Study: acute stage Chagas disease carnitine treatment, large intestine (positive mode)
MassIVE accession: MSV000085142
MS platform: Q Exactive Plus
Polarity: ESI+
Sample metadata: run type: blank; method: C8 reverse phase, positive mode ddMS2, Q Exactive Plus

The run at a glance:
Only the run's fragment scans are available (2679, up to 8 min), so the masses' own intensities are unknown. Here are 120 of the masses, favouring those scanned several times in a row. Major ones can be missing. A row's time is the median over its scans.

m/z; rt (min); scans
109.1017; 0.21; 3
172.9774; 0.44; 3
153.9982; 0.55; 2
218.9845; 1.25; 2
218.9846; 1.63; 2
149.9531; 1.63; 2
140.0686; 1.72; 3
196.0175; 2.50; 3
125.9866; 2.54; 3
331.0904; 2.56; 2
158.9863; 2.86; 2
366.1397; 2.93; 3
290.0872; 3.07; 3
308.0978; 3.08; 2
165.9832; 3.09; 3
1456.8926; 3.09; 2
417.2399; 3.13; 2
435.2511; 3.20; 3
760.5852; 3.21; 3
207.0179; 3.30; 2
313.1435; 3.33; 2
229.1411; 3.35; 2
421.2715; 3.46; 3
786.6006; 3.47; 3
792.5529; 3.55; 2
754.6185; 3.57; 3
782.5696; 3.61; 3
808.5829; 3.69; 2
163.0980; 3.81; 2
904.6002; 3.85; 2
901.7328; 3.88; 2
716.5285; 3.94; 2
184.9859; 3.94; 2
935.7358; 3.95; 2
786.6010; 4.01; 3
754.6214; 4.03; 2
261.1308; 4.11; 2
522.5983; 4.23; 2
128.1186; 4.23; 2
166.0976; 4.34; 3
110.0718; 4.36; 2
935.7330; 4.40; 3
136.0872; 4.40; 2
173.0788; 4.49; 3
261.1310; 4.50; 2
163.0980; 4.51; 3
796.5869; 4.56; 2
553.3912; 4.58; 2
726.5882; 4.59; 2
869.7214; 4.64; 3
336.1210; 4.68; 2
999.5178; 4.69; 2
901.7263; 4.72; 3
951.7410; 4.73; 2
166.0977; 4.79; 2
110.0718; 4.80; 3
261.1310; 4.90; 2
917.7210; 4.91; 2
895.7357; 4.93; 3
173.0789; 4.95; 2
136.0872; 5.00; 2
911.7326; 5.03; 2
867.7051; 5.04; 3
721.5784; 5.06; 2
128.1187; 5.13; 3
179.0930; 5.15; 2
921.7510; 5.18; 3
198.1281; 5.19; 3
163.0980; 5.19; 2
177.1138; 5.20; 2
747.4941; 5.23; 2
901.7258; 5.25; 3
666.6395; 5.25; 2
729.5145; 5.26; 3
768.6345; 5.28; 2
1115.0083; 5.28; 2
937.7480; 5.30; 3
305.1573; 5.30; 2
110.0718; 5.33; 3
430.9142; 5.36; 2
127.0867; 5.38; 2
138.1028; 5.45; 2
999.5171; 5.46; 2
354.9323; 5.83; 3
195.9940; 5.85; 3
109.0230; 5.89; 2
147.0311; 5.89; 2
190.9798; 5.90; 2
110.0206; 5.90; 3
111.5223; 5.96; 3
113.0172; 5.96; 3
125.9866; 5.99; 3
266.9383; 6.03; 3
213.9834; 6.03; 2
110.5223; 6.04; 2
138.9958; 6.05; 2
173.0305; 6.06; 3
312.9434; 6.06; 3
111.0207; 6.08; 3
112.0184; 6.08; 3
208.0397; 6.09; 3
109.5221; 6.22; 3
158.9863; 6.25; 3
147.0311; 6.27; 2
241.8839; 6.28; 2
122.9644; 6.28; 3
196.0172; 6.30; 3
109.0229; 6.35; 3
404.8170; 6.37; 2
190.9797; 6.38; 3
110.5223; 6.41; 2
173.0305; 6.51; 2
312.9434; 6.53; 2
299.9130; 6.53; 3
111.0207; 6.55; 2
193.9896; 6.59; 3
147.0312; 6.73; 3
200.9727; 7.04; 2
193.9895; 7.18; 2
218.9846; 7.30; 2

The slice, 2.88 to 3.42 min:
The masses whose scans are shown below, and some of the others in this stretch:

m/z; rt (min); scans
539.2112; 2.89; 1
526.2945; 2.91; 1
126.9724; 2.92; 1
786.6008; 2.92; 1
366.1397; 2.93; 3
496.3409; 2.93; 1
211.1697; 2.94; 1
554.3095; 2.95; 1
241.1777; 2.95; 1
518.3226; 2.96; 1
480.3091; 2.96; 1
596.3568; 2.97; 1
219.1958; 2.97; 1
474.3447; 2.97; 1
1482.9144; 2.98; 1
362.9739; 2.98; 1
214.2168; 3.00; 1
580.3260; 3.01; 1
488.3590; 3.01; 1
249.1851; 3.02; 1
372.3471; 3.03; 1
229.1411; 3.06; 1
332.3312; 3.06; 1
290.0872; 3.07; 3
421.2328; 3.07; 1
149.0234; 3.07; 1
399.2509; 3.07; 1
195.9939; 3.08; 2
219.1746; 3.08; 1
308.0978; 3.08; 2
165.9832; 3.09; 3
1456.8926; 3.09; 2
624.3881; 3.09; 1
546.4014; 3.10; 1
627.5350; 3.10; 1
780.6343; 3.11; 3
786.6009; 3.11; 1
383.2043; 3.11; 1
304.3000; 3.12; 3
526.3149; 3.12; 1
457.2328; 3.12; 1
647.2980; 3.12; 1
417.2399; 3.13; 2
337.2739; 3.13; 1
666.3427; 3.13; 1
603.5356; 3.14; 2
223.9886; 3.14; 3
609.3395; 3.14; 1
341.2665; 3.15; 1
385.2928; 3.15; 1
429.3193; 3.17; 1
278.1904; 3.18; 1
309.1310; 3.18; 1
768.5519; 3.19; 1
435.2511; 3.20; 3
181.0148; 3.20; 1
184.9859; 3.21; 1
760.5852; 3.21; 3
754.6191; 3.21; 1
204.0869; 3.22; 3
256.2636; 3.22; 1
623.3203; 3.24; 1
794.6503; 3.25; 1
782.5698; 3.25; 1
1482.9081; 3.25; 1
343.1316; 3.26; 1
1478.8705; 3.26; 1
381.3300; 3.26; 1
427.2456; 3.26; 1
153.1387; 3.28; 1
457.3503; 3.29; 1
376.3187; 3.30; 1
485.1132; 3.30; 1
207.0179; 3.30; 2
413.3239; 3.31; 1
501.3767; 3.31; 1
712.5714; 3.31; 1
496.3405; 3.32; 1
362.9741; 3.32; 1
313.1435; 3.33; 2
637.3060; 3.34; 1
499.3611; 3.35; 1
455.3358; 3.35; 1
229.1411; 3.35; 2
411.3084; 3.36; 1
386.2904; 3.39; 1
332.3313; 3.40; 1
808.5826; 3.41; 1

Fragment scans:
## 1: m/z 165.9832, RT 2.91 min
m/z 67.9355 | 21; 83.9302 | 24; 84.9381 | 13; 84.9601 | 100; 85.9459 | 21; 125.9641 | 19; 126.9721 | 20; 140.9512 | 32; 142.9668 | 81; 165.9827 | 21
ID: Likely inorganic or metal-containing ion. Estimated probability 0.80.

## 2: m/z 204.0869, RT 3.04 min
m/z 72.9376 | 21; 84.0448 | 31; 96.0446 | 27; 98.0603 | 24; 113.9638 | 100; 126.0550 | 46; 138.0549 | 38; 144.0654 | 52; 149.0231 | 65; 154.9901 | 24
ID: Neutral losses: C2H4O2 to 144.0654. Assigned product ions: 144.0654 C6H10NO3+, 138.0549 C7H8NO2+, 126.0550 C6H8NO2+. The ion is C8H14NO5+. May be an in-source fragment. Estimated probability 1.00.

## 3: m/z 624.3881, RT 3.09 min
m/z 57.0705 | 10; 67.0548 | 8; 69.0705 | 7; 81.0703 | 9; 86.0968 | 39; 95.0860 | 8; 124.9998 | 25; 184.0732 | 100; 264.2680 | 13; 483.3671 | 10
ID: Assigned ions: 184.0732 C5H15NO4P+, 124.9998 C2H6O4P+, 86.0968 C5H12N+. The ion is C30H59NO10P+. Estimated probability 0.91. Class: Glycerophospholipids.

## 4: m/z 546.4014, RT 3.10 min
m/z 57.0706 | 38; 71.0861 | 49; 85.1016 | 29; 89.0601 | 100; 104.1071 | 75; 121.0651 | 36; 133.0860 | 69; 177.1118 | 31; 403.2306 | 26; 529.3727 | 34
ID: Fragments: 121.0651 C8H9O+, 71.0861 C5H11+, 57.0706 C4H9+. The ion is C29H56NO8+. Estimated probability 0.98.

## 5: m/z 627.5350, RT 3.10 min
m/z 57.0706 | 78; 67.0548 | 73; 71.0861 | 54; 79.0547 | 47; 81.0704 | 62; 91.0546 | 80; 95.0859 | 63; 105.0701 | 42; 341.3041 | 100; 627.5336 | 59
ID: Assigned product ions: 91.0546 C7H7+, 67.0548 C5H7+, 57.0706 C4H9+. Best ion formula, uncertain: C41H71O4+. Estimated probability 0.51.

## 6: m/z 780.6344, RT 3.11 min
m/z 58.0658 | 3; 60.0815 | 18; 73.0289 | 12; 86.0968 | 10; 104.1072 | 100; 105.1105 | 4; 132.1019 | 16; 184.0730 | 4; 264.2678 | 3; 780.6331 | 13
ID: Peaks explained: 132.1019 C6H14NO2+, 104.1072 C5H14NO+, 86.0968 C5H12N+, 73.0289 C3H5O2+, 60.0815 C3H10N+. Ion C46H86NO8+, likely [M]+ of C46H86NO8; structure open. Estimated probability 0.89. Class: Glycerolipids.

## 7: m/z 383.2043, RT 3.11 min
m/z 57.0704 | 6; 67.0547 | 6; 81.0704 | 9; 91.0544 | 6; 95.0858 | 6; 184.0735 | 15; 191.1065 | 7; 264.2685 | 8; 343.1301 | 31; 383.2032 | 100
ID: Low-mass fragments fit 95.0858 C7H11+, 91.0544 C7H7+, 81.0704 C6H9+, 67.0547 C5H7+, 57.0704 C4H9+. No confident formula. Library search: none.

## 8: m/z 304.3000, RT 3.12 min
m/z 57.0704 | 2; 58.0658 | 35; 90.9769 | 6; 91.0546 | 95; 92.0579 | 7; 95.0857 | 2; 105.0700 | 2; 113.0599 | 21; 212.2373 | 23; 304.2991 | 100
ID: Peaks explained: 91.0546 C7H7+, 58.0658 C3H8N+. Benzododecinium, CCCCCCCCCCCC[N+](C)(C)Cc1ccccc1 or a close isomer (C21H38N, [M]+). Estimated probability 0.97. Class: Benzene and substituted derivatives.

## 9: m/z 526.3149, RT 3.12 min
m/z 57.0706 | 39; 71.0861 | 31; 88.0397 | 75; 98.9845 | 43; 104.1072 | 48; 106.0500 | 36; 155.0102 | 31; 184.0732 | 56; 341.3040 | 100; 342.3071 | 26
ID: Assigned ions: 184.0732 C5H15NO4P+, 106.0500 C3H8NO3+, 104.1072 C5H14NO+, 98.9845 H4O4P+, 88.0397 C3H6NO2+, 57.0706 C4H9+. The ion is C24H49NO9P+. Estimated probability 1.00.

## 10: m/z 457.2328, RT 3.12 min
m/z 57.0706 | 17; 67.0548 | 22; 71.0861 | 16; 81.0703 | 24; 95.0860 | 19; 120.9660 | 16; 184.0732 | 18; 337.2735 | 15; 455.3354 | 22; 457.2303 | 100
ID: Low-mass fragments fit 95.0860 C7H11+, 81.0703 C6H9+, 71.0861 C5H11+, 67.0548 C5H7+, 57.0706 C4H9+. No confident formula. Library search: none.

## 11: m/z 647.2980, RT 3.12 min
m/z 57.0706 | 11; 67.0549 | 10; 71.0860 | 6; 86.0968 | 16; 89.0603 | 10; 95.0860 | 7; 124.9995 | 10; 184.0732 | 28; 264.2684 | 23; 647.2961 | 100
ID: Low-mass fragments fit 95.0860 C7H11+, 89.0603 C4H9O2+, 86.0968 C5H12N+, 67.0549 C5H7+, 57.0706 C4H9+. No confident formula. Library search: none.

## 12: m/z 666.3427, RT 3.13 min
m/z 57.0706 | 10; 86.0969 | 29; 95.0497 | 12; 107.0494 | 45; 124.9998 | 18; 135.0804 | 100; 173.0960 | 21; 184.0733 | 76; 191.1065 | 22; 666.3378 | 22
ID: Low-mass fragments fit 135.0804 C9H11O+, 107.0494 C7H7O+, 95.0497 C6H7O+, 86.0969 C5H12N+, 57.0706 C4H9+. No confident formula. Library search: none.

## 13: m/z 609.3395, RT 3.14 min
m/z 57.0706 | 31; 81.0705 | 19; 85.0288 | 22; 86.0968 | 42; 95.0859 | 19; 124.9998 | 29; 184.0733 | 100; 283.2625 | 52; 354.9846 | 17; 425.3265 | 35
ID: Low-mass fragments fit 95.0859 C7H11+, 86.0968 C5H12N+, 85.0288 C4H5O2+, 81.0705 C6H9+, 57.0706 C4H9+. No confident formula. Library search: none.

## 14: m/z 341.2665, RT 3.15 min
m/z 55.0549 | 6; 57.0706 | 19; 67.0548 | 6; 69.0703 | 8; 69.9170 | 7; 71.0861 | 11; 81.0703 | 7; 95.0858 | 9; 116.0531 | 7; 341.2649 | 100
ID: Low-mass fragments fit 95.0858 C7H11+, 81.0703 C6H9+, 71.0861 C5H11+, 69.0703 C5H9+, 57.0706 C4H9+. No confident formula. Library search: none.

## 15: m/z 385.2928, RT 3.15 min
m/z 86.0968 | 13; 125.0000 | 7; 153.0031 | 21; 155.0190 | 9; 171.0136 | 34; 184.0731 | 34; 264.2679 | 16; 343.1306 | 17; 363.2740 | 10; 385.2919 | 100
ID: Low-mass fragments fit 86.0968 C5H12N+. No confident formula. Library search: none.

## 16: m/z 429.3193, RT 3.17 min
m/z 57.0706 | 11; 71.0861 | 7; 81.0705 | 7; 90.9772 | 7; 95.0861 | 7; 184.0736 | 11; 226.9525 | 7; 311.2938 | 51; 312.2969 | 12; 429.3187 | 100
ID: Low-mass fragments fit 95.0861 C7H11+, 81.0705 C6H9+, 71.0861 C5H11+, 57.0706 C4H9+. No confident formula. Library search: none.

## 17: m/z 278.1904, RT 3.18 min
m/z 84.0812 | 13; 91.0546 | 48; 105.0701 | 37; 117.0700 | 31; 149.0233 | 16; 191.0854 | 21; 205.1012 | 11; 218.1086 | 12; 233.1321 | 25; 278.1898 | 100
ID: Assigned product ions: 117.0700 C9H9+, 105.0701 C8H9+, 91.0546 C7H7+. The ion is C20H24N+. Estimated probability 1.00. Class: Dibenzocycloheptenes.

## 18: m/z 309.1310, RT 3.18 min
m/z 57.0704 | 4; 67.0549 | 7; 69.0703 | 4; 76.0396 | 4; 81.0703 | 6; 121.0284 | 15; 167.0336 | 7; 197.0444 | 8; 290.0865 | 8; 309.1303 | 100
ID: Peaks explained: 197.0444 C9H9O5+, 167.0336 C8H7O4+, 121.0284 C7H5O2+. Best ion formula, uncertain: C14H22NaO6+. Estimated probability 0.57.

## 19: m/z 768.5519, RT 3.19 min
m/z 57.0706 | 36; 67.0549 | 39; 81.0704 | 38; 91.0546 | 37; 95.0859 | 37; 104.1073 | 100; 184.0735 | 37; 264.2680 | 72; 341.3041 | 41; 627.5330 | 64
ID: Neutral losses: C2H8NO4P to 627.5330. Fragment formulas: 104.1073 C5H14NO+, 81.0704 C6H9+, 67.0549 C5H7+. Best ion formula, uncertain: C43H79NO8P+. Estimated probability 0.62. Class: Glycerophospholipids.

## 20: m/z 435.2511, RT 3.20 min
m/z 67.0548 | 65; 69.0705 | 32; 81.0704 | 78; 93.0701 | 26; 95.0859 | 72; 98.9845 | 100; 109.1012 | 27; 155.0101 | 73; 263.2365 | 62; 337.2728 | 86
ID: Assigned ions: 155.0101 C3H8O5P+, 98.9845 H4O4P+, 95.0859 C7H11+, 81.0704 C6H9+. A weak lead: LPA 18:2, C21H39O7P, [M+H]+. Estimated probability 0.50.

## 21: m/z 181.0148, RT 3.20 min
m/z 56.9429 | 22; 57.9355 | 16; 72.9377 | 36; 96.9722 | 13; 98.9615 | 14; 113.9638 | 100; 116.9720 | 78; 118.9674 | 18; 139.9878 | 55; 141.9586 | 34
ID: Likely inorganic or metal-containing ion. Estimated probability 0.80.

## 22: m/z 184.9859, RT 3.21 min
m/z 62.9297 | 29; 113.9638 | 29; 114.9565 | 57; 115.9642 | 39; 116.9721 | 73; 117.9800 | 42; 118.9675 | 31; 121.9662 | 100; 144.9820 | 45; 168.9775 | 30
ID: Likely inorganic or metal-containing ion. Estimated probability 0.80.

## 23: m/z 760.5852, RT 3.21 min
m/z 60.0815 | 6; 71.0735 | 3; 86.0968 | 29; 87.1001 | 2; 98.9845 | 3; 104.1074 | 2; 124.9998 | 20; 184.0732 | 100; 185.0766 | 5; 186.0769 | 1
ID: Assigned ions: 184.0732 C5H15NO4P+, 124.9998 C2H6O4P+, 86.0968 C5H12N+, 60.0815 C3H10N+. PC 34:1, C42H82NO8P, [M+H]+; phosphatidylcholine by its class-specific fragments.

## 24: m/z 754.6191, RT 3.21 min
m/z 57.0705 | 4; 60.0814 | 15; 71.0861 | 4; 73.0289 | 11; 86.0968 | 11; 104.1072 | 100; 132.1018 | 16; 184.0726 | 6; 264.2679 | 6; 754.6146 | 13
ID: Best ion formula, uncertain: C44H84NO8+.

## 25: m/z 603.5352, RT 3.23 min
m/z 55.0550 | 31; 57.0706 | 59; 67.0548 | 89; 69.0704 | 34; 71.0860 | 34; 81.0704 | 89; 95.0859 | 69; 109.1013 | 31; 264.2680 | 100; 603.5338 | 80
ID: Assigned ions: 95.0859 C7H11+, 81.0704 C6H9+, 67.0548 C5H7+. The ion is C39H71O4+. Estimated probability 0.93.

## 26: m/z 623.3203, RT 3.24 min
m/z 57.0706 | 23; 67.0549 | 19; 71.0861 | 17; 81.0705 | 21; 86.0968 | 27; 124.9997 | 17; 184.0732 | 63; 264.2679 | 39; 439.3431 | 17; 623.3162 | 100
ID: Low-mass fragments fit 86.0968 C5H12N+, 81.0705 C6H9+, 71.0861 C5H11+, 67.0549 C5H7+, 57.0706 C4H9+. No confident formula. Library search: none.

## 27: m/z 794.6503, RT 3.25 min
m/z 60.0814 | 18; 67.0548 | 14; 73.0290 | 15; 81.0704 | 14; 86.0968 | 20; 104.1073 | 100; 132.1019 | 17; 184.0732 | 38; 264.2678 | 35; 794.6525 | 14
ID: Peaks explained: 132.1019 C6H14NO2+, 81.0704 C6H9+, 73.0290 C3H5O2+, 67.0548 C5H7+. [M+H]+ of HexCer 18:1;O2/23:2, C47H87NO8 (rule-based lipid annotation).

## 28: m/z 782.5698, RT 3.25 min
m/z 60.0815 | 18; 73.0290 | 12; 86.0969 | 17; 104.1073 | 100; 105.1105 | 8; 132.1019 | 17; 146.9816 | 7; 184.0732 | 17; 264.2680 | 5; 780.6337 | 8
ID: Comes out with scan 23, and the two masses fit one molecule, C42H82NO8P, as [M+H]+ there and [M+Na]+ here. That would make the ion C42H82NNaO8P+.

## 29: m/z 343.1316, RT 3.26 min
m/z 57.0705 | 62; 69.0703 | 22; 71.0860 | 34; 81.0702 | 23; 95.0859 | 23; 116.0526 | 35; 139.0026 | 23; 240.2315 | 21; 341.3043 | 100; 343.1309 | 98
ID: Low-mass fragments fit 95.0859 C7H11+, 81.0702 C6H9+, 71.0860 C5H11+, 69.0703 C5H9+, 57.0705 C4H9+. No confident formula. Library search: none.

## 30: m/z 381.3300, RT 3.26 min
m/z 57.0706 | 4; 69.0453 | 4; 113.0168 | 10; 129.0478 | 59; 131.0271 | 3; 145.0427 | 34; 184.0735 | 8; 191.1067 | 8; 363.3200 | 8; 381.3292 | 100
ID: Neutral losses: H2O to 363.3200. Low-mass fragments fit 69.0453 C3H5N2+, 57.0706 C4H9+. No confident formula. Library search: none.

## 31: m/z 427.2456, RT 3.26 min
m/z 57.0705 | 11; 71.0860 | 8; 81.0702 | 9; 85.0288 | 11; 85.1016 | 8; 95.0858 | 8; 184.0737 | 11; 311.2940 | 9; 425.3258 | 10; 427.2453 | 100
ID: Low-mass fragments fit 85.1016 C6H13+, 85.0288 C4H5O2+, 81.0702 C6H9+, 71.0860 C5H11+, 57.0705 C4H9+. No confident formula. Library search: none.

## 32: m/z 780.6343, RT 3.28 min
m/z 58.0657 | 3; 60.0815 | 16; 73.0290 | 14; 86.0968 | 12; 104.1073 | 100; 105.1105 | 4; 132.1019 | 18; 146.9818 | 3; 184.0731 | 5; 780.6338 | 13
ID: Assigned product ions: 132.1019 C6H14NO2+, 104.1073 C5H14NO+, 73.0290 C3H5O2+, 60.0815 C3H10N+. Ion C46H86NO8+, likely [M]+ of C46H86NO8; structure open. Estimated probability 0.89. Class: Glycerolipids.

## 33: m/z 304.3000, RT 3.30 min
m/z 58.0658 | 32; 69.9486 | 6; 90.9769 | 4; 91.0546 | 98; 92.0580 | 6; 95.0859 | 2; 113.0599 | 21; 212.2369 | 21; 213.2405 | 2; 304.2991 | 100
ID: Assigned ions: 212.2369 C14H30N+, 91.0546 C7H7+, 58.0658 C3H8N+. Benzododecinium, CCCCCCCCCCCC[N+](C)(C)Cc1ccccc1 or a close isomer (C21H38N, [M]+). Estimated probability 0.96. Class: Benzene and substituted derivatives.

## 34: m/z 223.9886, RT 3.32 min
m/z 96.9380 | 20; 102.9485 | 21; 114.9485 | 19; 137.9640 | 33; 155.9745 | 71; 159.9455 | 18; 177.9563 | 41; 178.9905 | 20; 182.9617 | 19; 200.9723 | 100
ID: Likely inorganic or metal-containing ion. Estimated probability 0.80.

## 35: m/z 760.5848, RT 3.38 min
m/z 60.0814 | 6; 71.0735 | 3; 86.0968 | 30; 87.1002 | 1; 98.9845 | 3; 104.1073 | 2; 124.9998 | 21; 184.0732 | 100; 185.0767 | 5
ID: [M+H]+ of PC 34:1, C42H82NO8P (rule-based lipid annotation).

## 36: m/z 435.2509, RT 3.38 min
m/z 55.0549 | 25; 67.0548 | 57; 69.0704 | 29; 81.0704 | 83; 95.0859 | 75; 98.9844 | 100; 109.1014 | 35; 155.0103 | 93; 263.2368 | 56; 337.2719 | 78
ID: Assigned ions: 155.0103 C3H8O5P+, 98.9844 H4O4P+. A weak lead: LPA 18:2, C21H39O7P, [M+H]+. Estimated probability 0.50.

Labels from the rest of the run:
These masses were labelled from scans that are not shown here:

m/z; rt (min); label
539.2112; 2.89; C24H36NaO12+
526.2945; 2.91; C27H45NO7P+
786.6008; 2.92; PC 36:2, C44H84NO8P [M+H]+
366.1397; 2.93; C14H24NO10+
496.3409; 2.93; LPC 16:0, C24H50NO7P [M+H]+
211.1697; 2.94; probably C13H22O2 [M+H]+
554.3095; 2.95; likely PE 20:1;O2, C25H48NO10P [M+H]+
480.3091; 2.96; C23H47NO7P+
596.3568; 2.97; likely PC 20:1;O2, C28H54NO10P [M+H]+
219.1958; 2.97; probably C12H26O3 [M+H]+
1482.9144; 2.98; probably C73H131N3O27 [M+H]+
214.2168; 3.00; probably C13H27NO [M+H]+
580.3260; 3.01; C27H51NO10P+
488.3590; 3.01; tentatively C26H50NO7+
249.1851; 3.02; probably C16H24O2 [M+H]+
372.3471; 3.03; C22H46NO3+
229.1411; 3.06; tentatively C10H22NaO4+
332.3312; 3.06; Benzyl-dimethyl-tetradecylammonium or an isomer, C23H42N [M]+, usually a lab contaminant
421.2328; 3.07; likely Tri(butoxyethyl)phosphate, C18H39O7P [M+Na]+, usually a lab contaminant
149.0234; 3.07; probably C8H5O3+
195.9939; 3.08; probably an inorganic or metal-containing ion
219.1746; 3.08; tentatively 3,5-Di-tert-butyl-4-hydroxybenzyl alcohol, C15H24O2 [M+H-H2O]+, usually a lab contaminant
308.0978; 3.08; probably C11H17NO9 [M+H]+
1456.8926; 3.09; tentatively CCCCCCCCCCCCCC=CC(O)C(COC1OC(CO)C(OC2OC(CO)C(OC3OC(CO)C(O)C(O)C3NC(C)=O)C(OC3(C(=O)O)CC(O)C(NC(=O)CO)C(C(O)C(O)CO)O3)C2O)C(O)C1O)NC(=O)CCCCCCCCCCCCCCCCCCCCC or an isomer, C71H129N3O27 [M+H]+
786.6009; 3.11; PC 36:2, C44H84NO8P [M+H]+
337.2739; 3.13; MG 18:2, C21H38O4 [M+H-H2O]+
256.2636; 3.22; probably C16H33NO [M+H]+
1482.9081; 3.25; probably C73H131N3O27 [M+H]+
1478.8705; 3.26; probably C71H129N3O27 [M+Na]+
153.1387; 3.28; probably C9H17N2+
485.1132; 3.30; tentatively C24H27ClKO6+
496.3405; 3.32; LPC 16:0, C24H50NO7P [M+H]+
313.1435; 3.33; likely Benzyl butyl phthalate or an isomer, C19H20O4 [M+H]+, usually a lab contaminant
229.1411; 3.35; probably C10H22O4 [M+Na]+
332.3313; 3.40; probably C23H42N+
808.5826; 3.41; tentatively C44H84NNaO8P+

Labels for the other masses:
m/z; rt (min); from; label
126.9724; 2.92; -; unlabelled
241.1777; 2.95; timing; probably [M+Na]+ of the molecule that gives 219.1958 (C12H26O3)
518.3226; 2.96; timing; probably [M+Na]+ of the molecule that gives 496.3409 (LPC 16:0)
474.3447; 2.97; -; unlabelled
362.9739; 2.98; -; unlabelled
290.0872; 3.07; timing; probably [M+H-H2O]+ of the molecule that gives 308.0978 (C11H17NO9)
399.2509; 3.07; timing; probably [M+H]+ of the molecule that gives 421.2328 (likely Tri(butoxyethyl)phosphate), usually a lab contaminant
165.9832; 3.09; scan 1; probably an inorganic or metal-containing ion
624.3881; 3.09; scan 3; C30H59NO10P+
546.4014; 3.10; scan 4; C29H56NO8+
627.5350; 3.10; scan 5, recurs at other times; tentatively C41H71O4+ (perhaps background, or a peak's tail)
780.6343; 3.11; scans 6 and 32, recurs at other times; probably C46H86NO8 [M]+ (perhaps background, or a peak's tail)
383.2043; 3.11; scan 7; unlabelled
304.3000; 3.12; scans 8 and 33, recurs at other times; Benzododecinium or an isomer, C21H38N [M]+, usually a lab contaminant (perhaps background, or a peak's tail)
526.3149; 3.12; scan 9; C24H49NO9P+
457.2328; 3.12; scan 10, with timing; probably [M+Na]+ of the molecule that gives 435.2511 (tentatively LPA 18:2)
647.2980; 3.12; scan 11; unlabelled
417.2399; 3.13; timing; probably [M+H-H2O]+ of the molecule that gives 435.2511 (tentatively LPA 18:2)
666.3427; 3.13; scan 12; unlabelled
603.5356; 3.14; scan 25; C39H71O4+
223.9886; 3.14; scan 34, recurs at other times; probably an inorganic or metal-containing ion (perhaps background, or a peak's tail)
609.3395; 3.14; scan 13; unlabelled
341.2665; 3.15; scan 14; unlabelled
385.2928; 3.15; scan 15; unlabelled
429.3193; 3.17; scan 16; unlabelled
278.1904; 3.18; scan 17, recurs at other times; C20H24N+ (perhaps background, or a peak's tail)
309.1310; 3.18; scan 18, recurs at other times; tentatively C14H22NaO6+ (perhaps background, or a peak's tail)
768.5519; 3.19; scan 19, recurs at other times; tentatively C43H79NO8P+ (perhaps background, or a peak's tail)
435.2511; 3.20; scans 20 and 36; tentatively LPA 18:2, C21H39O7P [M+H]+
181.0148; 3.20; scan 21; probably an inorganic or metal-containing ion
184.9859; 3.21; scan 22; probably an inorganic or metal-containing ion
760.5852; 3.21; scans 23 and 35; PC 34:1, C42H82NO8P [M+H]+
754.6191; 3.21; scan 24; tentatively C44H84NO8+
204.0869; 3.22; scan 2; C8H14NO5+
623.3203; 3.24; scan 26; unlabelled
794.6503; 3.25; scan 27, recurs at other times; HexCer 18:1;O2/23:2, C47H87NO8 [M+H]+ (perhaps background, or a peak's tail)
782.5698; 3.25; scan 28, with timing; probably [M+Na]+ of the molecule that gives 760.5852 (PC 34:1)
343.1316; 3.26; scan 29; unlabelled
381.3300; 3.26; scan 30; unlabelled
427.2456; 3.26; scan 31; unlabelled
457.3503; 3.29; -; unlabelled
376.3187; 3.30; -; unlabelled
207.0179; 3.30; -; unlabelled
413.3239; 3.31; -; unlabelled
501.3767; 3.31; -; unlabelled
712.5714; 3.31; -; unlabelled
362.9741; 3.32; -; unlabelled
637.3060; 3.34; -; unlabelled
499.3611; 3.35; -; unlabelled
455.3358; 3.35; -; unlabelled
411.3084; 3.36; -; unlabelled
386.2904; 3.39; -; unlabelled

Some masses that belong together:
- At 2.93 min, 2 masses probably come from one molecule, LPC 16:0 (C24H50NO7P): 496.3409 [M+H]+ and 518.3226 [M+Na]+.
- At 2.97 min, 2 masses probably come from one molecule, C12H26O3: 219.1958 [M+H]+ and 241.1777 [M+Na]+.
- At 3.07 min, 2 masses probably come from one molecule, likely Tri(butoxyethyl)phosphate (C18H39O7P), usually a lab contaminant: 421.2328 [M+Na]+ and 399.2509 [M+H]+.
- At 3.08 min, 2 masses probably come from one molecule, C11H17NO9: 308.0978 [M+H]+ and 290.0872 [M+H-H2O]+.
- At 3.20 min, 3 masses probably come from one molecule, tentatively LPA 18:2 (C21H39O7P): 435.2511 [M+H]+, 457.2328 [M+Na]+ and 417.2399 [M+H-H2O]+.
- At 3.21 min, 2 masses probably come from one molecule, PC 34:1 (C42H82NO8P): 760.5852 [M+H]+ and 782.5698 [M+Na]+.